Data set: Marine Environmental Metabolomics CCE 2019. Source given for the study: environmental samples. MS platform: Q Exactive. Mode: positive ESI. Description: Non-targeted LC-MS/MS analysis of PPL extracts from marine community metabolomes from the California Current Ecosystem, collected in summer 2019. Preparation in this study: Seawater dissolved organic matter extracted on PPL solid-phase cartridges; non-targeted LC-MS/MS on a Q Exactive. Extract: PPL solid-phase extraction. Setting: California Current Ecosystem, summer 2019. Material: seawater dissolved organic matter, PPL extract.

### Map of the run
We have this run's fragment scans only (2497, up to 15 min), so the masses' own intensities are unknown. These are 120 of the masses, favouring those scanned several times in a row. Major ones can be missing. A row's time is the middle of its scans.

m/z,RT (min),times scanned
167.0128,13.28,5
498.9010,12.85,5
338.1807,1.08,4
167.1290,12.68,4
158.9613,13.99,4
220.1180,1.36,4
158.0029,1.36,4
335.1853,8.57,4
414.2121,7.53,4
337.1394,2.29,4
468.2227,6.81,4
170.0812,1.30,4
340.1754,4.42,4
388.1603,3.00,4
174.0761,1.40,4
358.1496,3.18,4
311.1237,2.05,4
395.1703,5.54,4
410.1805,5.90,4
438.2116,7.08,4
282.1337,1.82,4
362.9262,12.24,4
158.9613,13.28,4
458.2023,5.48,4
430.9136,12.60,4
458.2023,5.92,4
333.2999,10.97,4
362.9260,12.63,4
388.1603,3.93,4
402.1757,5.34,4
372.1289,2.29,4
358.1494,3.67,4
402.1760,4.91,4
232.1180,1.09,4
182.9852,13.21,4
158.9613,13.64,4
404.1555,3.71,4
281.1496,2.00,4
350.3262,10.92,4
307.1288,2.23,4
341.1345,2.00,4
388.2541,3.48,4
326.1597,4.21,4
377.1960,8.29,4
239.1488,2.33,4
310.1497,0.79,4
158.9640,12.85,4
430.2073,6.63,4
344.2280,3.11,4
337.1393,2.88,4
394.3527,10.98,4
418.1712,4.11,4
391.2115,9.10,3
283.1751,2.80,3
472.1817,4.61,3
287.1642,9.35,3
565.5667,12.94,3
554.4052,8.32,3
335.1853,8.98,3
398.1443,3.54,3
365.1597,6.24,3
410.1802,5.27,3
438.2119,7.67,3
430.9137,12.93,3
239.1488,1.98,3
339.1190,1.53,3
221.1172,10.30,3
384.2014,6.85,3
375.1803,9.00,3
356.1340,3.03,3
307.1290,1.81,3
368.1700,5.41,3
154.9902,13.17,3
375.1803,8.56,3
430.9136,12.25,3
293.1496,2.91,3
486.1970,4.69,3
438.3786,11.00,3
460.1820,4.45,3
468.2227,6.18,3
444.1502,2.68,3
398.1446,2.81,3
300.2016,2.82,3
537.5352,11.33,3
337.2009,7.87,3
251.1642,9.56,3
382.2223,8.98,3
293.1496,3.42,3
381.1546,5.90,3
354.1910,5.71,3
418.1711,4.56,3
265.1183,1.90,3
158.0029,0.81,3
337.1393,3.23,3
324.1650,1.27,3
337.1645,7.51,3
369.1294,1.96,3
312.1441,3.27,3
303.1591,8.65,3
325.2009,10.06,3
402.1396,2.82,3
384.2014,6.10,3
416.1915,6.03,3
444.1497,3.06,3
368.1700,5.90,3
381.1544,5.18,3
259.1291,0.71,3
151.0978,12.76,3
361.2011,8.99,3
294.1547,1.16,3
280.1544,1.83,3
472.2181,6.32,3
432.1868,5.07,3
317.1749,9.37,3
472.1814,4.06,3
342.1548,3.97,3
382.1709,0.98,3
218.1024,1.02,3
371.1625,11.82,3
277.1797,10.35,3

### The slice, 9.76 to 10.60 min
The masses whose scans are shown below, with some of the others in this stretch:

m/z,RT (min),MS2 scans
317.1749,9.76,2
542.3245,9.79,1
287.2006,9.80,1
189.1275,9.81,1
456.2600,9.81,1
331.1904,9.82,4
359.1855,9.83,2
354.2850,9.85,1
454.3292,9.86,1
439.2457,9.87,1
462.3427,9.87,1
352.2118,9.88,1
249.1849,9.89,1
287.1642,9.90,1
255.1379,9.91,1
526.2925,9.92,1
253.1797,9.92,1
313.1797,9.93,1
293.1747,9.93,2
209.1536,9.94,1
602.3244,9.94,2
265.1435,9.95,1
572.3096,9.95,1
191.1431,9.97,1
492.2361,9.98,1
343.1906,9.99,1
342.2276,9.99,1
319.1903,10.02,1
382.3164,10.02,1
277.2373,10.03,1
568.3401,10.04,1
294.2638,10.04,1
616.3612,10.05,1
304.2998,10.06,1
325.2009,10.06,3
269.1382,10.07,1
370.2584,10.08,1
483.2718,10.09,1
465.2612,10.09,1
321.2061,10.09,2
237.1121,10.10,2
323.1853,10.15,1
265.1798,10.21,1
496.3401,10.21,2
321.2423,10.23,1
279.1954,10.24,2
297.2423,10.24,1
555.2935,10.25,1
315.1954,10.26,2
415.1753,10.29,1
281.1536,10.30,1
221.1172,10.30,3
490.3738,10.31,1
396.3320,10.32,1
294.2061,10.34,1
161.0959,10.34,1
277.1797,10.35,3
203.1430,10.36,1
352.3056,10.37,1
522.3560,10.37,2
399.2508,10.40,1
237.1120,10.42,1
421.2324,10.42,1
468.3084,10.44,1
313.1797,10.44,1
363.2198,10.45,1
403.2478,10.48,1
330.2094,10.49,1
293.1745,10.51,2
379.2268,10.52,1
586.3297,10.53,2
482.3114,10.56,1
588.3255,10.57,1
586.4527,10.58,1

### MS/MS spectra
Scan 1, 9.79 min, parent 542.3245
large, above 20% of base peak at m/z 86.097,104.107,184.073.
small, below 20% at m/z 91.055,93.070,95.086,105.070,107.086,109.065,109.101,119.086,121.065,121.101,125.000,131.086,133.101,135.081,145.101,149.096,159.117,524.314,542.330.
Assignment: Fragments are those of a lysophosphatidylcholine. Mass fits LPC 20:5, C28H48NO7P, as [M+H]+. Double-bond position and branching are not determined.
Peak formulas, by exact mass:
86.097: C5H12N+
104.107: C5H14NO+
125.000: C2H6O4P+
184.073: C5H15NO4P+
524.314: C28H47NO6P+ loss of H2O
542.330: C28H49NO7P+ (precursor)

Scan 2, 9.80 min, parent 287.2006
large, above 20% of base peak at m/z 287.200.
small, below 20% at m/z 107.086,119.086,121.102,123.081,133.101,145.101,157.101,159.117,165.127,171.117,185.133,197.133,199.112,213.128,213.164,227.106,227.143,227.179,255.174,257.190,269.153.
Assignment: The ion is C19H27O2+. Confidence 1.00.
Peak formulas, by exact mass:
107.086: C8H11+
119.086: C9H11+
121.102: C9H13+
123.081: C8H11O+
133.101: C10H13+
157.101: C12H13+
159.117: C12H15+
165.127: C11H17O+
171.117: C13H15+
185.133: C14H17+
197.133: C15H17+ loss of C4H10O2
199.112: C14H15O+ loss of C5H12O
213.128: C15H17O+ loss of C4H10O
213.164: C16H21+ loss of C3H6O2
227.143: C16H19O+ loss of C3H8O
255.174: C18H23O+ loss of CH4O
257.190: C18H25O+ loss of CH2O
287.200: C19H27O2+ (precursor)

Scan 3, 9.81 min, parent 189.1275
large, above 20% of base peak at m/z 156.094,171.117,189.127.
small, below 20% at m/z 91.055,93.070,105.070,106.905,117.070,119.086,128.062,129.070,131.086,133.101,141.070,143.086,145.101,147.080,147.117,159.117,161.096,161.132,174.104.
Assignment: The ion is C13H17O+. Confidence 1.00.
Peak formulas, by exact mass:
91.055: C7H7+ loss of C6H10O
105.070: C8H9+ loss of C5H8O
119.086: C9H11+ loss of C4H6O
129.070: C10H9+ loss of C3H8O
131.086: C10H11+ loss of C3H6O
133.101: C10H13+ loss of C3H4O
143.086: C11H11+ loss of C2H6O
147.080: C10H11O+ loss of C3H6
147.117: C11H15+ loss of C2H2O
156.094: C12H12+•
159.117: C12H15+ loss of CH2O
161.096: C11H13O+ loss of C2H4
161.132: C12H17+ loss of CO
171.117: C13H15+ loss of H2O
189.127: C13H17O+ (precursor)

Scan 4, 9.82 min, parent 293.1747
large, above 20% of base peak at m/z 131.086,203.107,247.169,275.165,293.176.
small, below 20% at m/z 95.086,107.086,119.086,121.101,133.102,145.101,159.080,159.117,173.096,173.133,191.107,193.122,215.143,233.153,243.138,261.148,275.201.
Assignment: The ion is C17H25O4+. Confidence 1.00.
Peak formulas, by exact mass:
95.086: C7H11+
107.086: C8H11+
119.086: C9H11+
121.101: C9H13+
131.086: C10H11+
133.102: C10H13+
159.080: C11H11O+
159.117: C12H15+
173.133: C13H17+
191.107: C12H15O2+
193.122: C12H17O2+
203.107: C13H15O2+ loss of C4H10O2
215.143: C15H19O+ loss of C2H6O3
243.138: C16H19O2+
247.169: C16H23O2+ loss of CH2O2
275.165: C17H23O3+ loss of H2O
293.176: C17H25O4+ (precursor)

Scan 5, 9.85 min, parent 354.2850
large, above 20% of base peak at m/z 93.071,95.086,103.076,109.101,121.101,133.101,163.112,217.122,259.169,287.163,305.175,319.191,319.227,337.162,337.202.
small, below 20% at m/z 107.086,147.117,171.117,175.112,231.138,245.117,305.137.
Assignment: Small ions: 147.117 C11H15+, 133.101 C10H13+, 121.101 C9H13+, 109.101 C8H13+, 107.086 C8H11+, 103.076 C5H11O2+, 95.086 C7H11+, 93.071 C7H9+. Formula: undetermined. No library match.

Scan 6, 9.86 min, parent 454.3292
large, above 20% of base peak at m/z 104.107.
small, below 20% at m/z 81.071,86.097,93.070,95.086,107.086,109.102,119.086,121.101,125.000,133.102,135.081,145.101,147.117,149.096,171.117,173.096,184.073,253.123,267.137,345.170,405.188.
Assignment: A weak lead: LPC O-14:0, C22H48NO6P, [M+H]+. Confidence 0.54.
Peak formulas, by exact mass:
81.071: C6H9+
86.097: C5H12N+
93.070: C7H9+
95.086: C7H11+
104.107: C5H14NO+
107.086: C8H11+
109.102: C8H13+
119.086: C9H11+
121.101: C9H13+
125.000: C2H6O4P+
133.102: C10H13+
135.081: C9H11O+
147.117: C11H15+
149.096: C10H13O+
171.117: C13H15+
184.073: C5H15NO4P+
267.137: C11H24O5P+

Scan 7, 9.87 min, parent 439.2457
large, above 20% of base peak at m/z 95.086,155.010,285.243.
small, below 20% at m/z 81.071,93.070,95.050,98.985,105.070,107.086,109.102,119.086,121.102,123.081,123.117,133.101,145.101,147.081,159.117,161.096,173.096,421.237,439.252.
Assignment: Probably LPG 14:0, C20H41O9P, as [M+H-H2O]+. Confidence 0.70.
Peak formulas, by exact mass:
81.071: C6H9+
93.070: C7H9+
95.050: C6H7O+
95.086: C7H11+
98.985: H4O4P+
105.070: C8H9+
107.086: C8H11+
109.102: C8H13+
119.086: C9H11+
121.102: C9H13+
123.081: C8H11O+
123.117: C9H15+
133.101: C10H13+
147.081: C10H11O+
155.010: C3H8O5P+
159.117: C12H15+
161.096: C11H13O+
285.243: C17H33O3+
421.237: C20H38O7P+ loss of H2O
439.252: C20H40O8P+ (precursor)

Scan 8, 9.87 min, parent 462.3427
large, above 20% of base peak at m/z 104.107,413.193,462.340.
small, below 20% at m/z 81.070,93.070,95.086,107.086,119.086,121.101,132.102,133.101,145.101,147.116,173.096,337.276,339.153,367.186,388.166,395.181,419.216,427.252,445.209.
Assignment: Small ions: 133.101 C10H13+, 132.102 C6H14NO2+, 121.101 C9H13+, 119.086 C9H11+, 107.086 C8H11+, 104.107 C5H14NO+, 95.086 C7H11+, 93.070 C7H9+, 81.070 C6H9+. Often a marker: 104.107 (choline); isomers are possible. Ranked ion formulas (unconfirmed): C24H48NO7+, score 0.20. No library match.

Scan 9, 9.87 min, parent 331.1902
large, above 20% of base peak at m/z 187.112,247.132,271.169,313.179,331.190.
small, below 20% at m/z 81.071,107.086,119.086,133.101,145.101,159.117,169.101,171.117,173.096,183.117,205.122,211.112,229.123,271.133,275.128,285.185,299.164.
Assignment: The ion is C20H27O4+. Confidence 1.00.
Peak formulas, by exact mass:
81.071: C6H9+
107.086: C8H11+
119.086: C9H11+
133.101: C10H13+
159.117: C12H15+
169.101: C13H13+
171.117: C13H15+
183.117: C14H15+
187.112: C13H15O+
211.112: C15H15O+
229.123: C15H17O2+
271.133: C17H19O3+ loss of C3H8O
275.128: C16H19O4+ loss of C4H8
331.190: C20H27O4+ (precursor)

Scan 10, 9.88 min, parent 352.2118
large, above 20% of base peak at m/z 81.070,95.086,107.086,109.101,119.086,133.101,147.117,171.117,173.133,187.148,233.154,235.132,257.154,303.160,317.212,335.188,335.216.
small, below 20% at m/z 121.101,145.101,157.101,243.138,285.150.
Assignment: Likely formula C19H26O5 ([M+NH4]+, ion C19H30NO5+). Confidence 0.97.
Peak formulas, by exact mass:
81.070: C6H9+
95.086: C7H11+
107.086: C8H11+
109.101: C8H13+
119.086: C9H11+
121.101: C9H13+
133.101: C10H13+
147.117: C11H15+
157.101: C12H13+
171.117: C13H15+
173.133: C13H17+
187.148: C14H19+
233.154: C15H21O2+
257.154: C17H21O2+
285.150: C18H21O3+
303.160: C18H23O4+

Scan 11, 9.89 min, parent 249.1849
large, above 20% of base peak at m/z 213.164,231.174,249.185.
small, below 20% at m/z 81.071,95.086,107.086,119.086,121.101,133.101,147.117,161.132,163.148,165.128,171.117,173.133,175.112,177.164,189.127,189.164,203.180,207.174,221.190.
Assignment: The ion is C16H25O2+. Confidence 1.00.
Peak formulas, by exact mass:
81.071: C6H9+
95.086: C7H11+
107.086: C8H11+
119.086: C9H11+
121.101: C9H13+
133.101: C10H13+
147.117: C11H15+
161.132: C12H17+ loss of C4H8O2
163.148: C12H19+ loss of C4H6O2
165.128: C11H17O+ loss of C5H8O
171.117: C13H15+
173.133: C13H17+ loss of C3H8O2
175.112: C12H15O+ loss of C4H10O
177.164: C13H21+ loss of C3H4O2
189.127: C13H17O+ loss of C3H8O
189.164: C14H21+ loss of C2H4O2
203.180: C15H23+ loss of CH2O2
207.174: C14H23O+ loss of C2H2O
213.164: C16H21+ loss of 2 H2O
221.190: C15H25O+ loss of CO
231.174: C16H23O+ loss of H2O
249.185: C16H25O2+ (precursor)

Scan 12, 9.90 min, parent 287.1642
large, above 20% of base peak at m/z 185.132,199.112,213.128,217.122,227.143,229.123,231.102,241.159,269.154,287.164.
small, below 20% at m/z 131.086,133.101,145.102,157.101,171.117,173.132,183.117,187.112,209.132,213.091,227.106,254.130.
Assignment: The ion is C18H23O3+. Confidence 0.99.
Peak formulas, by exact mass:
131.086: C10H11+
133.101: C10H13+
157.101: C12H13+
171.117: C13H15+
173.132: C13H17+
183.117: C14H15+
185.132: C14H17+
187.112: C13H15O+
199.112: C14H15O+ loss of C4H8O2
209.132: C16H17+ loss of C2H6O3
213.091: C14H13O2+ loss of C4H10O
213.128: C15H17O+ loss of C3H6O2
217.122: C14H17O2+ loss of C4H6O
227.143: C16H19O+ loss of C2H4O2
229.123: C15H17O2+ loss of C3H6O
231.102: C14H15O3+ loss of C4H8
241.159: C17H21O+ loss of CH2O2
254.130: C17H18O2+•
269.154: C18H21O2+ loss of H2O
287.164: C18H23O3+ (precursor)

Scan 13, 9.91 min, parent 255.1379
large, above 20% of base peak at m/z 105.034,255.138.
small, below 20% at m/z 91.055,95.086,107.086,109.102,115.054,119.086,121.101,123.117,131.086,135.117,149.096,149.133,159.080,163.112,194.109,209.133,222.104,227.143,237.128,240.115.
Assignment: The ion is C17H19O2+. Possibly formed in the source. Confidence 1.00.
Peak formulas, by exact mass:
91.055: C7H7+
95.086: C7H11+
105.034: C7H5O+
107.086: C8H11+
109.102: C8H13+
115.054: C9H7+
119.086: C9H11+
121.101: C9H13+
123.117: C9H15+
131.086: C10H11+
135.117: C10H15+
149.096: C10H13O+
159.080: C11H11O+ loss of C6H8O
163.112: C11H15O+ loss of C6H4O
194.109: C15H14+•
209.133: C16H17+ loss of CH2O2
222.104: C16H14O+•
227.143: C16H19O+ loss of CO
237.128: C17H17O+ loss of H2O
240.115: C16H16O2+•
255.138: C17H19O2+ (precursor)

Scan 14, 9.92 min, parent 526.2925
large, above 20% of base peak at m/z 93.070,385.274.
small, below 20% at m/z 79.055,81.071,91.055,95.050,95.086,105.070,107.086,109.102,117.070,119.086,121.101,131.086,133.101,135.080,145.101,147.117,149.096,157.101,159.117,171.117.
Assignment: lysophosphatidylethanolamine; LPE 22:6; C27H44NO7P; [M+H]+.
Peak formulas, by exact mass:
79.055: C6H7+
81.071: C6H9+
91.055: C7H7+
93.070: C7H9+
95.050: C6H7O+
95.086: C7H11+
105.070: C8H9+
107.086: C8H11+
109.102: C8H13+
117.070: C9H9+
119.086: C9H11+
121.101: C9H13+
131.086: C10H11+
133.101: C10H13+
135.080: C9H11O+
147.117: C11H15+
149.096: C10H13O+
159.117: C12H15+
171.117: C13H15+

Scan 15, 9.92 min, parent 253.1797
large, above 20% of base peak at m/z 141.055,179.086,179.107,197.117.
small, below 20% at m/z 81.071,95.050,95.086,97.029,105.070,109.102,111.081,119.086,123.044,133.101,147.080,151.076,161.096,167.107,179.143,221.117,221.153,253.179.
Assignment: Likely formula C15H24O3 ([M+H]+, ion C15H25O3+). Confidence 0.92.
Peak formulas, by exact mass:
81.071: C6H9+
95.050: C6H7O+
95.086: C7H11+
97.029: C5H5O2+
105.070: C8H9+
109.102: C8H13+
111.081: C7H11O+
119.086: C9H11+
123.044: C7H7O2+
133.101: C10H13+
141.055: C7H9O3+
151.076: C9H11O2+
167.107: C10H15O2+ loss of C5H10O
179.107: C11H15O2+ loss of C4H10O
179.143: C12H19O+ loss of C3H6O2
197.117: C11H17O3+ loss of C4H8
253.179: C15H25O3+ (precursor)

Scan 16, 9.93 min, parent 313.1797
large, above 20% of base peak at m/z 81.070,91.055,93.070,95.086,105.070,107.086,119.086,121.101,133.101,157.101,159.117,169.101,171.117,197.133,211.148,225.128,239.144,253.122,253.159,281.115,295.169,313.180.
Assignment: The ion is C20H25O3+. Confidence 1.00.
Peak formulas, by exact mass:
81.070: C6H9+
91.055: C7H7+
93.070: C7H9+
95.086: C7H11+
105.070: C8H9+
107.086: C8H11+
119.086: C9H11+
121.101: C9H13+
133.101: C10H13+
157.101: C12H13+
159.117: C12H15+
169.101: C13H13+
171.117: C13H15+
197.133: C15H17+
225.128: C16H17O+ loss of C4H8O2
239.144: C17H19O+ loss of C3H6O2
253.122: C17H17O2+ loss of C3H8O
253.159: C18H21O+ loss of C2H4O2
295.169: C20H23O2+ loss of H2O
313.180: C20H25O3+ (precursor)

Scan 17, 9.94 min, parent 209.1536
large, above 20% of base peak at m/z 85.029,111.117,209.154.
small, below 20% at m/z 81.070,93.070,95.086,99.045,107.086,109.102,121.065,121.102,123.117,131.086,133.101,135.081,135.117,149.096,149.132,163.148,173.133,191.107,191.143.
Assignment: The ion is C13H21O2+. Confidence 1.00.
Peak formulas, by exact mass:
81.070: C6H9+
85.029: C4H5O2+
93.070: C7H9+
95.086: C7H11+
99.045: C5H7O2+
107.086: C8H11+
109.102: C8H13+
111.117: C8H15+ loss of C5H6O2
121.065: C8H9O+ loss of C5H12O
121.102: C9H13+ loss of C4H8O2
123.117: C9H15+ loss of C4H6O2
131.086: C10H11+
133.101: C10H13+ loss of C3H8O2
135.081: C9H11O+ loss of C4H10O
135.117: C10H15+ loss of C3H6O2
149.096: C10H13O+ loss of C3H8O
149.132: C11H17+ loss of C2H4O2
163.148: C12H19+ loss of CH2O2
173.133: C13H17+ loss of 2 H2O
209.154: C13H21O2+ (precursor)

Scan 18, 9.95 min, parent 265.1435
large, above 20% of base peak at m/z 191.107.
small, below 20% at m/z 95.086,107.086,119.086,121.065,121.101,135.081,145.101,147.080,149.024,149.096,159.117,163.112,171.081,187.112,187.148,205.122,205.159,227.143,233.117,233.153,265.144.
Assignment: Likely formula C15H20O4 ([M+H]+, ion C15H21O4+). Confidence 0.87.
Peak formulas, by exact mass:
95.086: C7H11+
107.086: C8H11+
119.086: C9H11+
121.065: C8H9O+
121.101: C9H13+
135.081: C9H11O+
147.080: C10H11O+
149.024: C8H5O3+
149.096: C10H13O+
159.117: C12H15+
163.112: C11H15O+
171.081: C12H11O+
187.112: C13H15O+ loss of C2H6O3
187.148: C14H19+ loss of CH2O4
191.107: C12H15O2+ loss of C3H6O2
205.122: C13H17O2+ loss of C2H4O2
233.117: C14H17O3+ loss of CH4O
265.144: C15H21O4+ (precursor)

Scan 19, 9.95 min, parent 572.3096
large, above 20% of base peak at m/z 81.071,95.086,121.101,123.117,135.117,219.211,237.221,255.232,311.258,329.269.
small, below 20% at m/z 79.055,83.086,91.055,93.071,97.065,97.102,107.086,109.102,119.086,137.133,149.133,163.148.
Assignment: Probably SQMG 16:1, C25H46O11S, as [M+NH4]+. Confidence 0.78.
Peak formulas, by exact mass:
79.055: C6H7+
81.071: C6H9+
83.086: C6H11+
91.055: C7H7+
93.071: C7H9+
95.086: C7H11+
97.065: C6H9O+
97.102: C7H13+
107.086: C8H11+
109.102: C8H13+
119.086: C9H11+
121.101: C9H13+
123.117: C9H15+
135.117: C10H15+
137.133: C10H17+
149.133: C11H17+
163.148: C12H19+
219.211: C16H27+
237.221: C16H29O+
255.232: C16H31O2+
311.258: C19H35O3+
329.269: C19H37O4+

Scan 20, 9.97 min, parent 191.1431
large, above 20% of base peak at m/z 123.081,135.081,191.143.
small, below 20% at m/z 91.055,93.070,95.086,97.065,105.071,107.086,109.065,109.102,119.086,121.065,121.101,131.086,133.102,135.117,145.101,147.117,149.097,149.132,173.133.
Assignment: The ion is C13H19O+. Confidence 1.00.
Peak formulas, by exact mass:
91.055: C7H7+
93.070: C7H9+ loss of C6H10O
105.071: C8H9+ loss of C5H10O
107.086: C8H11+ loss of C5H8O
121.101: C9H13+ loss of C4H6O
123.081: C8H11O+ loss of C5H8
131.086: C10H11+ loss of C3H8O
133.102: C10H13+ loss of C3H6O
135.081: C9H11O+ loss of C4H8
147.117: C11H15+ loss of C2H4O
149.097: C10H13O+ loss of C3H6
149.132: C11H17+ loss of C2H2O
173.133: C13H17+ loss of H2O
191.143: C13H19O+ (precursor)

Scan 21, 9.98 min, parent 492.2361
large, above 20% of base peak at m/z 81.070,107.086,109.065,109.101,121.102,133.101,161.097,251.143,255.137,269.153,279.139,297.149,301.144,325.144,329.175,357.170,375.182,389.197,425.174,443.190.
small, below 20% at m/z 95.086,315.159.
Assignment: Ion formula probably C24H39KNO7+. Another ion of the same compound would help confirm this. Confidence 0.53.
Peak formulas, by exact mass:
81.070: C6H9+
95.086: C7H11+
107.086: C8H11+
109.065: C7H9O+
109.101: C8H13+
121.102: C9H13+
133.101: C10H13+
161.097: C11H13O+
251.143: C18H19O+
255.137: C12H24KO3+
269.153: C13H26KO3+
279.139: C17H22KN+•
297.149: C17H24KNO+•
301.144: C16H24KNO2+•
315.159: C17H26KNO2+•
325.144: C15H26KO5+
329.175: C18H28KNO2+•
357.170: C21H25O5+
375.182: C21H27O6+
425.174: C23H30KO5+

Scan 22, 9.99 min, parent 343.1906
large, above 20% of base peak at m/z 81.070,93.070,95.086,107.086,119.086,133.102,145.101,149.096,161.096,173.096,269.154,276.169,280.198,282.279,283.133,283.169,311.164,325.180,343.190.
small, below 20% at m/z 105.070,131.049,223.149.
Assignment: The ion is C21H27O4+. Confidence 0.99.
Peak formulas, by exact mass:
81.070: C6H9+
93.070: C7H9+
95.086: C7H11+
105.070: C8H9+
107.086: C8H11+
119.086: C9H11+
131.049: C9H7O+
133.102: C10H13+
149.096: C10H13O+
161.096: C11H13O+
223.149: C17H19+
269.154: C18H21O2+ loss of C3H6O2
283.133: C18H19O3+ loss of C3H8O
283.169: C19H23O2+ loss of C2H4O2
343.190: C21H27O4+ (precursor)

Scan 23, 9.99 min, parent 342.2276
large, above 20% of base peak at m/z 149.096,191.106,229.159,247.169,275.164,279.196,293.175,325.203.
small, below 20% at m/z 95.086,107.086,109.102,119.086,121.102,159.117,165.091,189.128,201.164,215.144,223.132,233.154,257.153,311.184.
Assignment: The ion is C18H32NO5+. Confidence 1.00.
Peak formulas, by exact mass:
95.086: C7H11+
107.086: C8H11+
109.102: C8H13+
119.086: C9H11+
121.102: C9H13+
149.096: C10H13O+
159.117: C12H15+
165.091: C10H13O2+
201.164: C15H21+
215.144: C15H19O+
229.159: C16H21O+
233.154: C15H21O2+
247.169: C16H23O2+
275.164: C17H23O3+
279.196: C17H27O3+ loss of CH5NO2
293.175: C17H25O4+
325.203: C18H29O5+ loss of NH3

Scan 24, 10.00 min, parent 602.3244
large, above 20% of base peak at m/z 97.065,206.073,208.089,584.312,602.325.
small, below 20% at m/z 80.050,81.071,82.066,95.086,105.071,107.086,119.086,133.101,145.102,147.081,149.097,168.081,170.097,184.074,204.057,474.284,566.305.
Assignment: Losses from the precursor: 2 H2O to 566.305. Small ions: 170.097 C12H12N+, 149.097 C10H13O+, 133.101 C10H13+, 119.086 C9H11+, 107.086 C8H11+, 105.071 C8H9+, 97.065 C6H9O+, 95.086 C7H11+, 82.066 C5H8N+, 81.071 C6H9+, 80.050 C5H6N+. Formula: undetermined. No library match.

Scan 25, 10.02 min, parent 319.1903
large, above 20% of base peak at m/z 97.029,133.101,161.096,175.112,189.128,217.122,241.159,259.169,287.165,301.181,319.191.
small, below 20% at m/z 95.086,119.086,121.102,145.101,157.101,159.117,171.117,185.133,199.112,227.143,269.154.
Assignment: The ion is C19H27O4+. Confidence 1.00.
Peak formulas, by exact mass:
95.086: C7H11+
97.029: C5H5O2+
119.086: C9H11+
121.102: C9H13+
133.101: C10H13+
157.101: C12H13+
159.117: C12H15+
161.096: C11H13O+
171.117: C13H15+
175.112: C12H15O+
185.133: C14H17+
189.128: C13H17O+
199.112: C14H15O+
217.122: C14H17O2+
227.143: C16H19O+ loss of C3H8O3
241.159: C17H21O+ loss of C2H6O3
259.169: C17H23O2+ loss of C2H4O2
269.154: C18H21O2+
287.165: C18H23O3+ loss of CH4O
301.181: C19H25O3+ loss of H2O
319.191: C19H27O4+ (precursor)

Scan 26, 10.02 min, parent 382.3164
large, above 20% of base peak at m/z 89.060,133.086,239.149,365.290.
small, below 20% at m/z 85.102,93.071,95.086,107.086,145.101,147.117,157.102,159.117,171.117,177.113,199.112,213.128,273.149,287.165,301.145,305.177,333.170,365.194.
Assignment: Likely formula C19H40O6 ([M+NH4]+, ion C19H44NO6+). Confidence 0.95. Likely class: Organooxygen compounds.
Peak formulas, by exact mass:
85.102: C6H13+
89.060: C4H9O2+
93.071: C7H9+
95.086: C7H11+
107.086: C8H11+
133.086: C6H13O3+
147.117: C11H15+
157.102: C12H13+
159.117: C12H15+
171.117: C13H15+
177.113: C8H17O4+
239.149: C10H23O6+
365.290: C19H41O6+ loss of NH3

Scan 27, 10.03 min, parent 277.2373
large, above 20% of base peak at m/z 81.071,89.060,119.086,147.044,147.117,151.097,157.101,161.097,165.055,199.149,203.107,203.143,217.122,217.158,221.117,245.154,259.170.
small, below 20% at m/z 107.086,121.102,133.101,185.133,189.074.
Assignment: The ion is C15H33O4+. This scan alone may not settle the call. Much of the strong signal is not assigned to this ion.

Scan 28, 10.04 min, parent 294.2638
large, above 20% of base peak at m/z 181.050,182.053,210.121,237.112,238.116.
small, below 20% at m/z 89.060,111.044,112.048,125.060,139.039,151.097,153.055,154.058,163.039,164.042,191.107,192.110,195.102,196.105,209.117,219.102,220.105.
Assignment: Likely formula C15H32O4 ([M+NH4]+, ion C15H36NO4+). Much of the strong signal is not assigned to this ion.

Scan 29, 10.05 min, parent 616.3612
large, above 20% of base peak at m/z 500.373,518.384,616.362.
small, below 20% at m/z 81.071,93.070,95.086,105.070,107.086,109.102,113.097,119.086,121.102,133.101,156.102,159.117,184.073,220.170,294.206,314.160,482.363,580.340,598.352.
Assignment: Ion formula probably C31H55NO9P+. Another ion of the same compound would help confirm this. Confidence 0.63.
Peak formulas, by exact mass:
81.071: C6H9+
93.070: C7H9+
95.086: C7H11+
105.070: C8H9+
107.086: C8H11+
109.102: C8H13+
113.097: C7H13O+
119.086: C9H11+
121.102: C9H13+
133.101: C10H13+
156.102: C8H14NO2+
159.117: C12H15+
184.073: C5H15NO4P+
220.170: C14H22NO+
314.160: C15H24NO6+
580.340: C31H51NO7P+ loss of 2 H2O
598.352: C31H53NO8P+ loss of H2O
616.362: C31H55NO9P+ (precursor)

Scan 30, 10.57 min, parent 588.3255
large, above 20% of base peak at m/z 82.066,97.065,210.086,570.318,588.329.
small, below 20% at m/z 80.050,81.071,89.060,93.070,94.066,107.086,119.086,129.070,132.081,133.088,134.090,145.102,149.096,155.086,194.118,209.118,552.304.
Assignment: Losses from the precursor: H2O to 570.318. Small ions: 155.086 C12H11+, 149.096 C10H13O+, 132.081 C9H10N+, 129.070 C10H9+, 119.086 C9H11+, 107.086 C8H11+, 97.065 C6H9O+, 94.066 C6H8N+, 93.070 C7H9+, 89.060 C4H9O2+, 82.066 C5H8N+, 81.071 C6H9+, 80.050 C5H6N+. Often a marker: 89.060 (polyethylene glycol unit); isomers are possible. Formula: undetermined. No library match.

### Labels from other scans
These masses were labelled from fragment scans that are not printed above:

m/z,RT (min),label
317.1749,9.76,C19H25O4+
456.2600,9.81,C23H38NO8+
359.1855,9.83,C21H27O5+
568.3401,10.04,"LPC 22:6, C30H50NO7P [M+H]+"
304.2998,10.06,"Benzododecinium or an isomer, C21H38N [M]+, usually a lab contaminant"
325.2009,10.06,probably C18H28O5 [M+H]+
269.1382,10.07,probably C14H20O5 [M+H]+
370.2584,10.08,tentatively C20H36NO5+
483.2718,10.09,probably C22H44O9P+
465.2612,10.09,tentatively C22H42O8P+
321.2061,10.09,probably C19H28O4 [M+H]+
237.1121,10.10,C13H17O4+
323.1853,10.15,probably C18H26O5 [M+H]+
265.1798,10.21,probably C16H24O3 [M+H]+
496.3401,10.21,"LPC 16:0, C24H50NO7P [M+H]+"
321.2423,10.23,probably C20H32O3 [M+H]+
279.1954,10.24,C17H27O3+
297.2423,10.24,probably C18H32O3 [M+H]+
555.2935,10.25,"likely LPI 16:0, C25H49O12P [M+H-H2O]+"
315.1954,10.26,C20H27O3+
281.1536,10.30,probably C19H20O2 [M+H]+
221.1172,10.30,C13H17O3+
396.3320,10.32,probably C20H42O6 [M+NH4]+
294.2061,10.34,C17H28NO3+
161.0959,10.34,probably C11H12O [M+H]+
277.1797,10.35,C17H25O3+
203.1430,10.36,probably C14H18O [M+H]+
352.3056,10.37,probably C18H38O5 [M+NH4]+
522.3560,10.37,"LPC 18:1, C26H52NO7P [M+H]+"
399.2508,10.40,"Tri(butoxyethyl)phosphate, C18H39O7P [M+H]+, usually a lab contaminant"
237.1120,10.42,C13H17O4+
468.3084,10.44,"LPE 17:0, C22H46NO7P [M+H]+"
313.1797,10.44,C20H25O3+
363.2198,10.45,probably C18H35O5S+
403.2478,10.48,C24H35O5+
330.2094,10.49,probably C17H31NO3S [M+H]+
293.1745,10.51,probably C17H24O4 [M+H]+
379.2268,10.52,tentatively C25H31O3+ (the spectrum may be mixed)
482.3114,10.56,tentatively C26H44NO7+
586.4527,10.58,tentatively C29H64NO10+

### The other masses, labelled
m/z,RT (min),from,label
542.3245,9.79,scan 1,"LPC 20:5, C28H48NO7P [M+H]+"
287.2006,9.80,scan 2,C19H27O2+
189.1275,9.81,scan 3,C13H17O+
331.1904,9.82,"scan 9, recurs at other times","C20H27O4+ (perhaps background, or a peak's tail)"
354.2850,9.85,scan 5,unlabelled
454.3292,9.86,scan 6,"tentatively LPC O-14:0, C22H48NO6P [M+H]+"
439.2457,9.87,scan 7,"likely LPG 14:0, C20H41O9P [M+H-H2O]+"
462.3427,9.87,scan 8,unlabelled
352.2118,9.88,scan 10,probably C19H26O5 [M+NH4]+
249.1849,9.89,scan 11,C16H25O2+
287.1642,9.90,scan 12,C18H23O3+
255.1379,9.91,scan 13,C17H19O2+
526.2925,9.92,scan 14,"LPE 22:6, C27H44NO7P [M+H]+"
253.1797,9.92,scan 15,probably C15H24O3 [M+H]+
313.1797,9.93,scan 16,C20H25O3+
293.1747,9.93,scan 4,C17H25O4+
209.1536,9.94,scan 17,C13H21O2+
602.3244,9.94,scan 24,unlabelled
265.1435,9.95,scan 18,probably C15H20O4 [M+H]+
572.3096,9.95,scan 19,"likely SQMG 16:1, C25H46O11S [M+NH4]+"
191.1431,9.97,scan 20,C13H19O+
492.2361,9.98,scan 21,tentatively C24H39KNO7+
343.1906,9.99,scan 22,C21H27O4+
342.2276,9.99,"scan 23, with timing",probably [M+NH4]+ of the molecule that gives 325.2009 (C18H28O5)
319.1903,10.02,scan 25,C19H27O4+
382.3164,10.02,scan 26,probably C19H40O6 [M+NH4]+
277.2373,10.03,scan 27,probably C15H33O4+ (the spectrum may be mixed)
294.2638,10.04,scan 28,probably C15H32O4 [M+NH4]+ (the spectrum may be mixed)
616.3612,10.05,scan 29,tentatively C31H55NO9P+
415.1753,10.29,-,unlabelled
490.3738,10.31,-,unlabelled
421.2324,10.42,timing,"probably [M+Na]+ of the molecule that gives 399.2508 (Tri(butoxyethyl)phosphate), usually a lab contaminant"
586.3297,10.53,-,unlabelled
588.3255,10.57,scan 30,unlabelled

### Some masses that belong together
- At 10.06 min, 2 masses probably come from one molecule, C18H28O5: 325.2009 [M+H]+ and 342.2276 [M+NH4]+.
- At 10.40 min, 2 masses probably come from one molecule, Tri(butoxyethyl)phosphate (C18H39O7P), usually a lab contaminant: 399.2508 [M+H]+ and 421.2324 [M+Na]+.